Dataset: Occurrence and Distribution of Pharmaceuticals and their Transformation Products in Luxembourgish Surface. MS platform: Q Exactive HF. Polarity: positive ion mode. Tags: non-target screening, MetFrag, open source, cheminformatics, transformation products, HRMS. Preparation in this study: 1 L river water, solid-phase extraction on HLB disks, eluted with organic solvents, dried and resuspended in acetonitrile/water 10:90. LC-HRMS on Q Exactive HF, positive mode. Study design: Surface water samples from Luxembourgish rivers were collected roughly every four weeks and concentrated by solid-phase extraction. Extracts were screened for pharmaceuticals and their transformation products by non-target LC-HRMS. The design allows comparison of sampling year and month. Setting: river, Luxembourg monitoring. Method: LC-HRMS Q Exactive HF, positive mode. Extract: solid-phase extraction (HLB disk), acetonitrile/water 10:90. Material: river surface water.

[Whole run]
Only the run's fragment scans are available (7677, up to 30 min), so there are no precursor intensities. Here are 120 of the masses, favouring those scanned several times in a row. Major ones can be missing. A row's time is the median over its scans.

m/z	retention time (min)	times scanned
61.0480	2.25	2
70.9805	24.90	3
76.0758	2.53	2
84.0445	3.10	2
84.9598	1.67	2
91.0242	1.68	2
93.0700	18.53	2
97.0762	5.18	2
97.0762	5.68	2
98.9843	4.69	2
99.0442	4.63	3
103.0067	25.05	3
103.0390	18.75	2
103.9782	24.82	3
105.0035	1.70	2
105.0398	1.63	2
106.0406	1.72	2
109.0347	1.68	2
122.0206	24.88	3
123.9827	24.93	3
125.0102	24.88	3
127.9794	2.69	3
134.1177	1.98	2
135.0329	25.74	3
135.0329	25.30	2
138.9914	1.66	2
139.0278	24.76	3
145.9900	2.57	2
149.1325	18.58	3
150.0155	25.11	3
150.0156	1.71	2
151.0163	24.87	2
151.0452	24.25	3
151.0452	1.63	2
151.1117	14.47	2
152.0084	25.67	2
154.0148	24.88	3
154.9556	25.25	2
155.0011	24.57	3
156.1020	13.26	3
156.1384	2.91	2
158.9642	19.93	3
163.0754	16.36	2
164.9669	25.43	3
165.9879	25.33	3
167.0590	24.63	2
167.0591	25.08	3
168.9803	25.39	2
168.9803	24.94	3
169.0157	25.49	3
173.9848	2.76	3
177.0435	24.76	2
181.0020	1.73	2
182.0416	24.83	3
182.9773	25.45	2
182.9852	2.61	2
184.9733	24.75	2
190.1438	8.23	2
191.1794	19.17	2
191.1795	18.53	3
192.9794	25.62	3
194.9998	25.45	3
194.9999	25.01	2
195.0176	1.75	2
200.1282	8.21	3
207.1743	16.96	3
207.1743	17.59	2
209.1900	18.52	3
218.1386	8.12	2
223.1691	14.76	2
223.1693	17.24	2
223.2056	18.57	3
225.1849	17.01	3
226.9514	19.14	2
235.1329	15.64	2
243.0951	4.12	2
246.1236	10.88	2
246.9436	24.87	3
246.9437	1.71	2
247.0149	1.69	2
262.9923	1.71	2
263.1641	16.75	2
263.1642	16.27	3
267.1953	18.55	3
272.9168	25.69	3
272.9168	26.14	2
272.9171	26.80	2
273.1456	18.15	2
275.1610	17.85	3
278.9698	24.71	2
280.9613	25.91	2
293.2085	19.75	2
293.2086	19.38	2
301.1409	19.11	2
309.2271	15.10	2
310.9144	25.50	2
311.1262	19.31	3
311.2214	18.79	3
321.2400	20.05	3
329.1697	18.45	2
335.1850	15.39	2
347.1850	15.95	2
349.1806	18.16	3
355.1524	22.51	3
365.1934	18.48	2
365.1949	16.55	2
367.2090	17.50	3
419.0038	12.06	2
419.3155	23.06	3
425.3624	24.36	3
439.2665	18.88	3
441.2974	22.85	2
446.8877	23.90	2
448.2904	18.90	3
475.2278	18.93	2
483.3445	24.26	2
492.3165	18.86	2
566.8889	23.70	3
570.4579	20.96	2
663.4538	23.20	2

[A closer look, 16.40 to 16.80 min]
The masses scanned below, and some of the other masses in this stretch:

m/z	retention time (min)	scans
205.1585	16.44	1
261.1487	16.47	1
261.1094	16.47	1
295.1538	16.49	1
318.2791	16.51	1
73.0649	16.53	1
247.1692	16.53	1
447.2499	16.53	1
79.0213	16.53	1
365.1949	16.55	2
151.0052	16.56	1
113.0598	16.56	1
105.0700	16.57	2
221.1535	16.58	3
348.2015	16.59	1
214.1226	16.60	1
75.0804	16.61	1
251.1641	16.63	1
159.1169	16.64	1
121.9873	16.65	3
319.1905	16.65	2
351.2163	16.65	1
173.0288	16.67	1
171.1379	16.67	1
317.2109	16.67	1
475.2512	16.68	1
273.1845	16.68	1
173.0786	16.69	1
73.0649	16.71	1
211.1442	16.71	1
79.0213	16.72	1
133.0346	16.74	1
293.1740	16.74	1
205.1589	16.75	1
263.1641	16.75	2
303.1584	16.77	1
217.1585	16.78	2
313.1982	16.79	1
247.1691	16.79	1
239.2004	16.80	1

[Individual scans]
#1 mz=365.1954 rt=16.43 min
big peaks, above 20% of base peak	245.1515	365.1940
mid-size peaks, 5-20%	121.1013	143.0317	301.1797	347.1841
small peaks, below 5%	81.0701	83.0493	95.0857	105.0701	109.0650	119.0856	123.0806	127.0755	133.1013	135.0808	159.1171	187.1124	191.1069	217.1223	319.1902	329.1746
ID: Mass differences fit CH2O2 + H2O to 301.1797. By mass alone: 159.1171 C12H15+, 135.0808 C9H11O+, 133.1013 C10H13+, 127.0755 C7H11O2+, 123.0806 C8H11O+, 121.1013 C9H13+, 119.0856 C9H11+, 109.0650 C7H9O+, 105.0701 C8H9+, 95.0857 C7H11+, 83.0493 C5H7O+, 81.0701 C6H9+.

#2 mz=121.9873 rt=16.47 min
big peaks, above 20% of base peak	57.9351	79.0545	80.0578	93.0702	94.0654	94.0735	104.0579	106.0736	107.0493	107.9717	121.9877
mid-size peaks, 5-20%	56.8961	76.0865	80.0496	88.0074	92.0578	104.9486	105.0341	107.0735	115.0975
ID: Unassigned.

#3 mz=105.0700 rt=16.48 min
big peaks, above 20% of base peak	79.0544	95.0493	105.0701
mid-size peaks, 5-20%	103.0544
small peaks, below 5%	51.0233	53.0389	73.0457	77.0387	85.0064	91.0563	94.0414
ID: The ion is C8H9+.

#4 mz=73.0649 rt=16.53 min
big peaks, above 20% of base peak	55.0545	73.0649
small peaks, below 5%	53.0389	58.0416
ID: Likely formula C4H8O ([M+H]+, ion C4H9O+). Confidence 0.95. Likely class: Organooxygen compounds.
Chance of each structure for C4H8O [M+H]+:
  Butanone, CCC(C)=O (0.47)
  2-methylpropanal, CC(C)C=O (0.11)
  none of these (0.42)
Fragment ions:
  73.0649: precursor
  55.0545: C4H7+ loss of H2O

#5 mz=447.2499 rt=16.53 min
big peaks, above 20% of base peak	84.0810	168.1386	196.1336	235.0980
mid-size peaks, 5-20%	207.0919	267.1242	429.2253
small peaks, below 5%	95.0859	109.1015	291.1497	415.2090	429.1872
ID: [M+H]+ of C25H30N6O2, probably CCCCC(=O)NC1(C(=O)NCc2ccc(-c3ccccc3-c3nn[nH]n3)cc2)CCCC1. Confidence 0.75. Likely class: Benzene and substituted derivatives.
Chance of each structure for C25H30N6O2 [M+H]+:
  CCCCC(=O)NC1(C(=O)NCc2ccc(-c3ccccc3-c3nn[nH]n3)cc2)CCCC1 (0.75)
  none of these (0.25)
Fragment ions:
  267.1242: C15H15N4O+
  235.0980: C14H11N4+ (piece *Cc1ccc(-c2ccccc2-c2nn[nH]n2)cc1)
  207.0919: C14H11N2+
  196.1336: C11H18NO2+ (piece *C(=O)C1(NC(=O)CCCC)CCCC1)
  168.1386: C10H18NO+ (piece *C1(NC(=O)CCCC)CCCC1)
  84.0810: C5H10N+

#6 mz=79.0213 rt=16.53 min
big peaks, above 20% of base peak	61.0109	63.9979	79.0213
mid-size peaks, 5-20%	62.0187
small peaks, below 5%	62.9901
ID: [M+H]+ of C2H6OS: Dimethyl sulfoxide, C[S+](C)[O-]. Confidence 0.90.
Chance of each structure for C2H6OS [M+H]+:
  Dimethyl sulfoxide, C[S+](C)[O-] (0.90)
  none of these (0.10)
Fragment ions:
  79.0213: precursor
  61.0109: C2H5S+ loss of H2O

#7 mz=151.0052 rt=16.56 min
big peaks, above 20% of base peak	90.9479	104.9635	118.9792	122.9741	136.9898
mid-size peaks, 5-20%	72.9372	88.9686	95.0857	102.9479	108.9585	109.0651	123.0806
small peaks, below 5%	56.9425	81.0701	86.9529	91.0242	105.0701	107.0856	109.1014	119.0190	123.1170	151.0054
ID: Likely inorganic or metal-containing ion. Confidence 0.80.

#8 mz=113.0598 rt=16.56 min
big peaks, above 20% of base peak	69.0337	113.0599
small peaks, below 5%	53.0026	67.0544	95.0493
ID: The ion is C6H9O2+. Confidence 1.00.
Fragment ions:
  113.0599: precursor
  95.0493: C6H7O+ loss of H2O
  69.0337: C4H5O+ loss of C2H4O
  67.0544: C5H7+ loss of CH2O2
  53.0026: C3HO+ loss of C3H8O

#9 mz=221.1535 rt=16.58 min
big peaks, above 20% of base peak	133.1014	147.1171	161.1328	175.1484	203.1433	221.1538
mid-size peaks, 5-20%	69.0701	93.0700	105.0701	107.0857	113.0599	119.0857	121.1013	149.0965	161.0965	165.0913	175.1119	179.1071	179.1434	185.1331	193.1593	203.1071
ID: The ion is C14H21O2+. Confidence 1.00.
Fragment ions:
  221.1538: precursor
  203.1433: C14H19O+ loss of H2O
  193.1593: C13H21O+ loss of CO
  185.1331: C14H17+ loss of 2 H2O
  179.1434: C12H19O+ loss of C2H2O
  179.1071: C11H15O2+ loss of C3H6
  175.1484: C13H19+ loss of CH2O2
  175.1119: C12H15O+ loss of C2H6O
  165.0913: C10H13O2+ loss of C4H8
  161.1328: C12H17+ loss of C2H4O2
  161.0965: C11H13O+ loss of C3H8O
  149.0965: C10H13O+ loss of C4H8O
  147.1171: C11H15+ loss of C3H6O2
  133.1014: C10H13+ loss of C4H8O2
  121.1013: C9H13+
  119.0857: C9H11+
  113.0599: C6H9O2+
  107.0857: C8H11+
  105.0701: C8H9+
  93.0700: C7H9+
  69.0701: C5H9+

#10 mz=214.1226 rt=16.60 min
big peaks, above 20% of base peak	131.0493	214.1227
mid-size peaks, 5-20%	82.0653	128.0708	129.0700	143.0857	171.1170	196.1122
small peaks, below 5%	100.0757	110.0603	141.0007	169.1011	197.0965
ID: The ion is C14H16NO+. Confidence 1.00.
Fragment ions:
  214.1227: precursor
  196.1122: C14H14N+ loss of H2O
  171.1170: C13H15+ loss of HNCO
  143.0857: C11H11+ loss of C3H5NO
  131.0493: C9H7O+ loss of C5H9N
  129.0700: C10H9+ loss of C4H7NO
  100.0757: C5H10NO+
  82.0653: C5H8N+

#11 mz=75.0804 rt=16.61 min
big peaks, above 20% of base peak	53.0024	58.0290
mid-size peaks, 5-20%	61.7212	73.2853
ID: Likely formula C4H10O ([M+H]+, ion C4H11O+).

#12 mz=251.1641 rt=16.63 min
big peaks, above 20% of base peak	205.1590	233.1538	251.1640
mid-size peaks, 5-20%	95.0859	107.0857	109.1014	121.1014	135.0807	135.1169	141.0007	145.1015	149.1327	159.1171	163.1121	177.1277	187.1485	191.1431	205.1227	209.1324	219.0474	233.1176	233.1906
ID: Likely formula C15H22O3 ([M+H]+, ion C15H23O3+). Confidence 0.87.
Fragment ions:
  251.1640: precursor
  233.1538: C15H21O2+ loss of H2O
  205.1590: C14H21O+ loss of CH2O2
  205.1227: C13H17O2+ loss of C2H6O
  191.1431: C13H19O+ loss of C2H4O2
  187.1485: C14H19+ loss of CH2O2 + H2O
  177.1277: C12H17O+ loss of C3H6O2
  163.1121: C11H15O+ loss of C4H8O2
  159.1171: C12H15+ loss of C3H8O3
  149.1327: C11H17+
  145.1015: C11H13+
  135.1169: C10H15+
  135.0807: C9H11O+
  121.1014: C9H13+
  109.1014: C8H13+
  107.0857: C8H11+
  95.0859: C7H11+

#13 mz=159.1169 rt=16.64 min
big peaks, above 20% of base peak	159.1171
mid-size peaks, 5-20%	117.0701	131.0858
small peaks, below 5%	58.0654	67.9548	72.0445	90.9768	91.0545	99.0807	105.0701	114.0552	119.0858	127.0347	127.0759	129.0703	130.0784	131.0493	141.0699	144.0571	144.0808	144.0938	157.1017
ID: The ion is C12H15+. Confidence 1.00.
Fragment ions:
  159.1171: precursor
  144.0938: C11H12+•
  131.0858: C10H11+ loss of C2H4
  129.0703: C10H9+ loss of C2H6
  119.0858: C9H11+ loss of C3H4
  117.0701: C9H9+ loss of C3H6
  105.0701: C8H9+ loss of C4H6
  91.0545: C7H7+ loss of C5H8

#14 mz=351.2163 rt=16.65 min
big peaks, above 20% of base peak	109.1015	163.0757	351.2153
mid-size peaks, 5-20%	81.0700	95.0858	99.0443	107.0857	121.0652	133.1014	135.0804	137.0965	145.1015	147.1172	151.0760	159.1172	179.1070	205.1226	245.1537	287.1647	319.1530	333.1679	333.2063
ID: The ion is C20H31O5+. Confidence 1.00.
Fragment ions:
  351.2153: precursor
  333.2063: C20H29O4+ loss of H2O
  287.1647: C18H23O3+
  245.1537: C16H21O2+
  205.1226: C13H17O2+
  179.1070: C11H15O2+
  163.0757: C10H11O2+
  159.1172: C12H15+
  151.0760: C9H11O2+
  147.1172: C11H15+
  145.1015: C11H13+
  137.0965: C9H13O+
  135.0804: C9H11O+
  133.1014: C10H13+
  121.0652: C8H9O+
  109.1015: C8H13+
  107.0857: C8H11+
  99.0443: C5H7O2+
  95.0858: C7H11+
  81.0700: C6H9+

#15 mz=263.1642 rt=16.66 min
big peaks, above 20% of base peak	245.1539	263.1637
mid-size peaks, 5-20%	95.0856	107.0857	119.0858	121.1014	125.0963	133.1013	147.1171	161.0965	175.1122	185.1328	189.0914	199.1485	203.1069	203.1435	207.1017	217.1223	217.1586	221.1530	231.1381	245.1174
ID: The ion is C16H23O3+. Confidence 1.00.
Fragment ions:
  263.1637: precursor
  245.1539: C16H21O2+ loss of H2O
  231.1381: C15H19O2+ loss of CH4O
  217.1586: C15H21O+ loss of CH2O2
  217.1223: C14H17O2+ loss of C2H6O
  207.1017: C12H15O3+ loss of C4H8
  203.1435: C14H19O+ loss of C2H4O2
  203.1069: C13H15O2+ loss of C3H8O
  199.1485: C15H19+ loss of CH2O2 + H2O
  189.0914: C12H13O2+ loss of C4H10O
  185.1328: C14H17+ loss of C2H6O3
  175.1122: C12H15O+ loss of C4H8O2
  161.0965: C11H13O+
  147.1171: C11H15+
  133.1013: C10H13+
  125.0963: C8H13O+
  121.1014: C9H13+
  119.0858: C9H11+
  107.0857: C8H11+
  95.0856: C7H11+

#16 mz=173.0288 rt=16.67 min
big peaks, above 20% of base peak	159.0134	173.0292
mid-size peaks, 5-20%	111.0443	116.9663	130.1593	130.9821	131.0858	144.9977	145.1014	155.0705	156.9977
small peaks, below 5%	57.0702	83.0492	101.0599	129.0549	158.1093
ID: Mass differences fit C2H4 to 144.9977. By mass alone: 111.0443 C6H7O2+.

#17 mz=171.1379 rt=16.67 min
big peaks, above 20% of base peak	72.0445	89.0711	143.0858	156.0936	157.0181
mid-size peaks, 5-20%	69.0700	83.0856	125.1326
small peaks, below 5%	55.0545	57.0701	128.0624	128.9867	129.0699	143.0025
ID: Likely formula C10H18O2 ([M+H]+, ion C10H19O2+).

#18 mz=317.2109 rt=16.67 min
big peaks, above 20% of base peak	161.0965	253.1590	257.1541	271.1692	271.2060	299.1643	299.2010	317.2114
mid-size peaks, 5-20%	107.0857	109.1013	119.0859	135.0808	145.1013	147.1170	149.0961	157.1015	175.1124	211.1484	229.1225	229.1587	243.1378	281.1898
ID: The ion is C20H29O3+. Confidence 1.00.
Fragment ions:
  317.2114: precursor
  299.2010: C20H27O2+ loss of H2O
  281.1898: C20H25O+ loss of 2 H2O
  271.2060: C19H27O+ loss of CH2O2
  271.1692: C18H23O2+ loss of C2H6O
  257.1541: C17H21O2+ loss of C3H8O
  253.1590: C18H21O+
  243.1378: C16H19O2+ loss of C4H10O
  229.1587: C16H21O+ loss of C4H8O2
  229.1225: C15H17O2+ loss of C5H12O
  211.1484: C16H19+
  175.1124: C12H15O+
  161.0965: C11H13O+
  157.1015: C12H13+
  149.0961: C10H13O+
  147.1170: C11H15+
  145.1013: C11H13+
  135.0808: C9H11O+
  119.0859: C9H11+
  109.1013: C8H13+
  107.0857: C8H11+

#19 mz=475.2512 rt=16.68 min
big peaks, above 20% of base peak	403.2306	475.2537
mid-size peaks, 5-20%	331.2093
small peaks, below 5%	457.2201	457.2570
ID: Likely formula C21H40O10 ([M+Na]+, ion C21H40NaO10+). Confidence 0.81.
Fragment ions:
  475.2537: precursor
  403.2306: C18H36NaO8+ loss of C3H4O2
  331.2093: C15H32NaO6+

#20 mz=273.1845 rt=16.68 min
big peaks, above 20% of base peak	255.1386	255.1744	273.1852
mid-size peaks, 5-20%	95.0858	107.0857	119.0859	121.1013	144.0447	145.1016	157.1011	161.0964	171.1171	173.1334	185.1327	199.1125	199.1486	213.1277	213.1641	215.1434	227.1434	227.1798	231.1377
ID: The ion is C18H25O2+. Confidence 1.00.
Fragment ions:
  273.1852: precursor
  255.1744: C18H23O+ loss of H2O
  231.1377: C15H19O2+ loss of C3H6
  227.1798: C17H23+ loss of CH2O2
  227.1434: C16H19O+ loss of C2H6O
  215.1434: C15H19O+ loss of C3H6O
  213.1641: C16H21+ loss of C2H4O2
  213.1277: C15H17O+ loss of C3H8O
  199.1486: C15H19+ loss of C3H6O2
  199.1125: C14H15O+ loss of C4H10O
  185.1327: C14H17+ loss of C4H8O2
  173.1334: C13H17+
  171.1171: C13H15+
  161.0964: C11H13O+
  157.1011: C12H13+
  145.1016: C11H13+
  121.1013: C9H13+
  119.0859: C9H11+
  107.0857: C8H11+
  95.0858: C7H11+

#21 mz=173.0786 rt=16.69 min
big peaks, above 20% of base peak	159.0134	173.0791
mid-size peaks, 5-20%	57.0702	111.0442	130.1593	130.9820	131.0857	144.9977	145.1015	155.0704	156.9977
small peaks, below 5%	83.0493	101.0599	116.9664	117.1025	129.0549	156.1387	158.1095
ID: Best ion formula, uncertain: C6H14NaO4+. Another ion of the same compound would help confirm this.

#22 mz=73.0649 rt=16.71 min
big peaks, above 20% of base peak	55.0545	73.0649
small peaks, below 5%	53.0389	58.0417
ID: Likely formula C4H8O ([M+H]+, ion C4H9O+). Confidence 0.95. Likely class: Organooxygen compounds.
Chance of each structure for C4H8O [M+H]+:
  Butanone, CCC(C)=O (0.47)
  2-methylpropanal, CC(C)C=O (0.11)
  none of these (0.42)
Fragment ions:
  73.0649: precursor
  55.0545: C4H7+ loss of H2O

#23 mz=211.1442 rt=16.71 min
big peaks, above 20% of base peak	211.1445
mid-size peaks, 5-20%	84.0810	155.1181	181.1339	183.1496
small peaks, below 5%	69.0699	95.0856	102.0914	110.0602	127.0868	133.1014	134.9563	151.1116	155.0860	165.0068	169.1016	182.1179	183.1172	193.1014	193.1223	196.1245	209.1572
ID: The ion is C11H19N2O2+. Confidence 0.98.
Fragment ions:
  211.1445: precursor
  183.1496: C10H19N2O+ loss of CO
  182.1179: C10H16NO2+ loss of CH3N
  181.1339: C10H17N2O+ loss of CH2O
  155.1181: C8H15N2O+ loss of C3H4O
  151.1116: C10H15O+ loss of CH4N2O
  133.1014: C10H13+ loss of CH6N2O2
  127.0868: C6H11N2O+ loss of C5H8O
  110.0602: C6H8NO+
  102.0914: C5H12NO+
  95.0856: C7H11+
  84.0810: C5H10N+
  69.0699: C5H9+

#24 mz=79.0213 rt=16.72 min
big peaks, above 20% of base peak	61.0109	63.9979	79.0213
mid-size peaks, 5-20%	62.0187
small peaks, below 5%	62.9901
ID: [M+H]+ of C2H6OS: Dimethyl sulfoxide, C[S+](C)[O-]. Confidence 0.90.
Chance of each structure for C2H6OS [M+H]+:
  Dimethyl sulfoxide, C[S+](C)[O-] (0.90)
  none of these (0.10)
Fragment ions:
  79.0213: precursor
  61.0109: C2H5S+ loss of H2O

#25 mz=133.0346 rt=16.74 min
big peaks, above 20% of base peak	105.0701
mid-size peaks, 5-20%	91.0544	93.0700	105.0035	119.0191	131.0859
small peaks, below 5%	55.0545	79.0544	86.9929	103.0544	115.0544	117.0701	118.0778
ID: Probably not a sample metabolite as such: magnesium adduct ion, MgC3H9O4+. This scan alone may not settle the call. Confidence 0.81.

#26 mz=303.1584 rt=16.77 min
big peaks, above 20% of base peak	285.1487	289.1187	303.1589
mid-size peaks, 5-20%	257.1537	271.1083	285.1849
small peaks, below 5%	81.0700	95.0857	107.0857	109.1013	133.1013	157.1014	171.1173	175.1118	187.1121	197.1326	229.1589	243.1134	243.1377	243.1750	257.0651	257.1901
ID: The ion is C18H23O4+. Possibly formed in the source. Confidence 0.92.
Fragment ions:
  303.1589: precursor
  285.1487: C18H21O3+ loss of H2O
  257.1537: C17H21O2+ loss of CH2O2
  243.1377: C16H19O2+ loss of C2H4O2
  229.1589: C16H21O+ loss of C2H2O3
  95.0857: C7H11+

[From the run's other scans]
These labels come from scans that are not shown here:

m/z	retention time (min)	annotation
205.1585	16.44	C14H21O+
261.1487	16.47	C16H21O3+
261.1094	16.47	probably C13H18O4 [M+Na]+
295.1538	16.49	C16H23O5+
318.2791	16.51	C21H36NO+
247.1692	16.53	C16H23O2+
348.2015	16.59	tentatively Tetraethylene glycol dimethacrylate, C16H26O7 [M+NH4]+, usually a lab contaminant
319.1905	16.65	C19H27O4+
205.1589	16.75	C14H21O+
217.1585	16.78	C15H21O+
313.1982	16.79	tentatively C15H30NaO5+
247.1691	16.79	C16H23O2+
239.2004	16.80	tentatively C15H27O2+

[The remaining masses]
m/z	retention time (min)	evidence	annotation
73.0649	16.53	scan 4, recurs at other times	probably C4H8O [M+H]+ (perhaps background, or a peak's tail)
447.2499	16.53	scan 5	likely CCCCC(=O)NC1(C(=O)NCc2ccc(-c3ccccc3-c3nn[nH]n3)cc2)CCCC1, C25H30N6O2 [M+H]+
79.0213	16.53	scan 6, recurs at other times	Dimethyl sulfoxide, C2H6OS [M+H]+, usually a lab contaminant (perhaps background, or a peak's tail)
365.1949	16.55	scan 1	unlabelled
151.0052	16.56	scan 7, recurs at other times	probably an inorganic or metal-containing ion (perhaps background, or a peak's tail)
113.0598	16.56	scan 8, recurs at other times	C6H9O2+ (perhaps background, or a peak's tail)
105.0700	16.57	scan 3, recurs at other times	probably C8H9+ (perhaps background, or a peak's tail)
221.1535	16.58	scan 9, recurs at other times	C14H21O2+ (perhaps background, or a peak's tail)
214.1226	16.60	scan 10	C14H16NO+
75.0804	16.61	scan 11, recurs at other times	probably C4H10O [M+H]+ (perhaps background, or a peak's tail)
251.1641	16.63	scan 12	probably C15H22O3 [M+H]+
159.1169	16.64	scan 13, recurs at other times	C12H15+ (perhaps background, or a peak's tail)
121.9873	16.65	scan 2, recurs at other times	unlabelled (perhaps background, or a peak's tail)
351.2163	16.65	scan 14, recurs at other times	C20H31O5+ (perhaps background, or a peak's tail)
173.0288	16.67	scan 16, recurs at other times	unlabelled (perhaps background, or a peak's tail)
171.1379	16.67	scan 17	probably C10H18O2 [M+H]+
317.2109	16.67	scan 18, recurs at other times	C20H29O3+ (perhaps background, or a peak's tail)
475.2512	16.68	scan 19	probably C21H40O10 [M+Na]+
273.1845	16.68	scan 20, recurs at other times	C18H25O2+ (perhaps background, or a peak's tail)
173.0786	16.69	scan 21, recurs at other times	tentatively C6H14NaO4+ (perhaps background, or a peak's tail)
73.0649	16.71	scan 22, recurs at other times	probably C4H8O [M+H]+ (perhaps background, or a peak's tail)
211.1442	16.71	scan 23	C11H19N2O2+
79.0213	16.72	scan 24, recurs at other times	Dimethyl sulfoxide, C2H6OS [M+H]+, usually a lab contaminant (perhaps background, or a peak's tail)
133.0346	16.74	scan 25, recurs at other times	probably a magnesium adduct ion (perhaps background, or a peak's tail)
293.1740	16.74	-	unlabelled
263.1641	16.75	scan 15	C16H23O3+
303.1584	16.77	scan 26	probably C18H23O4+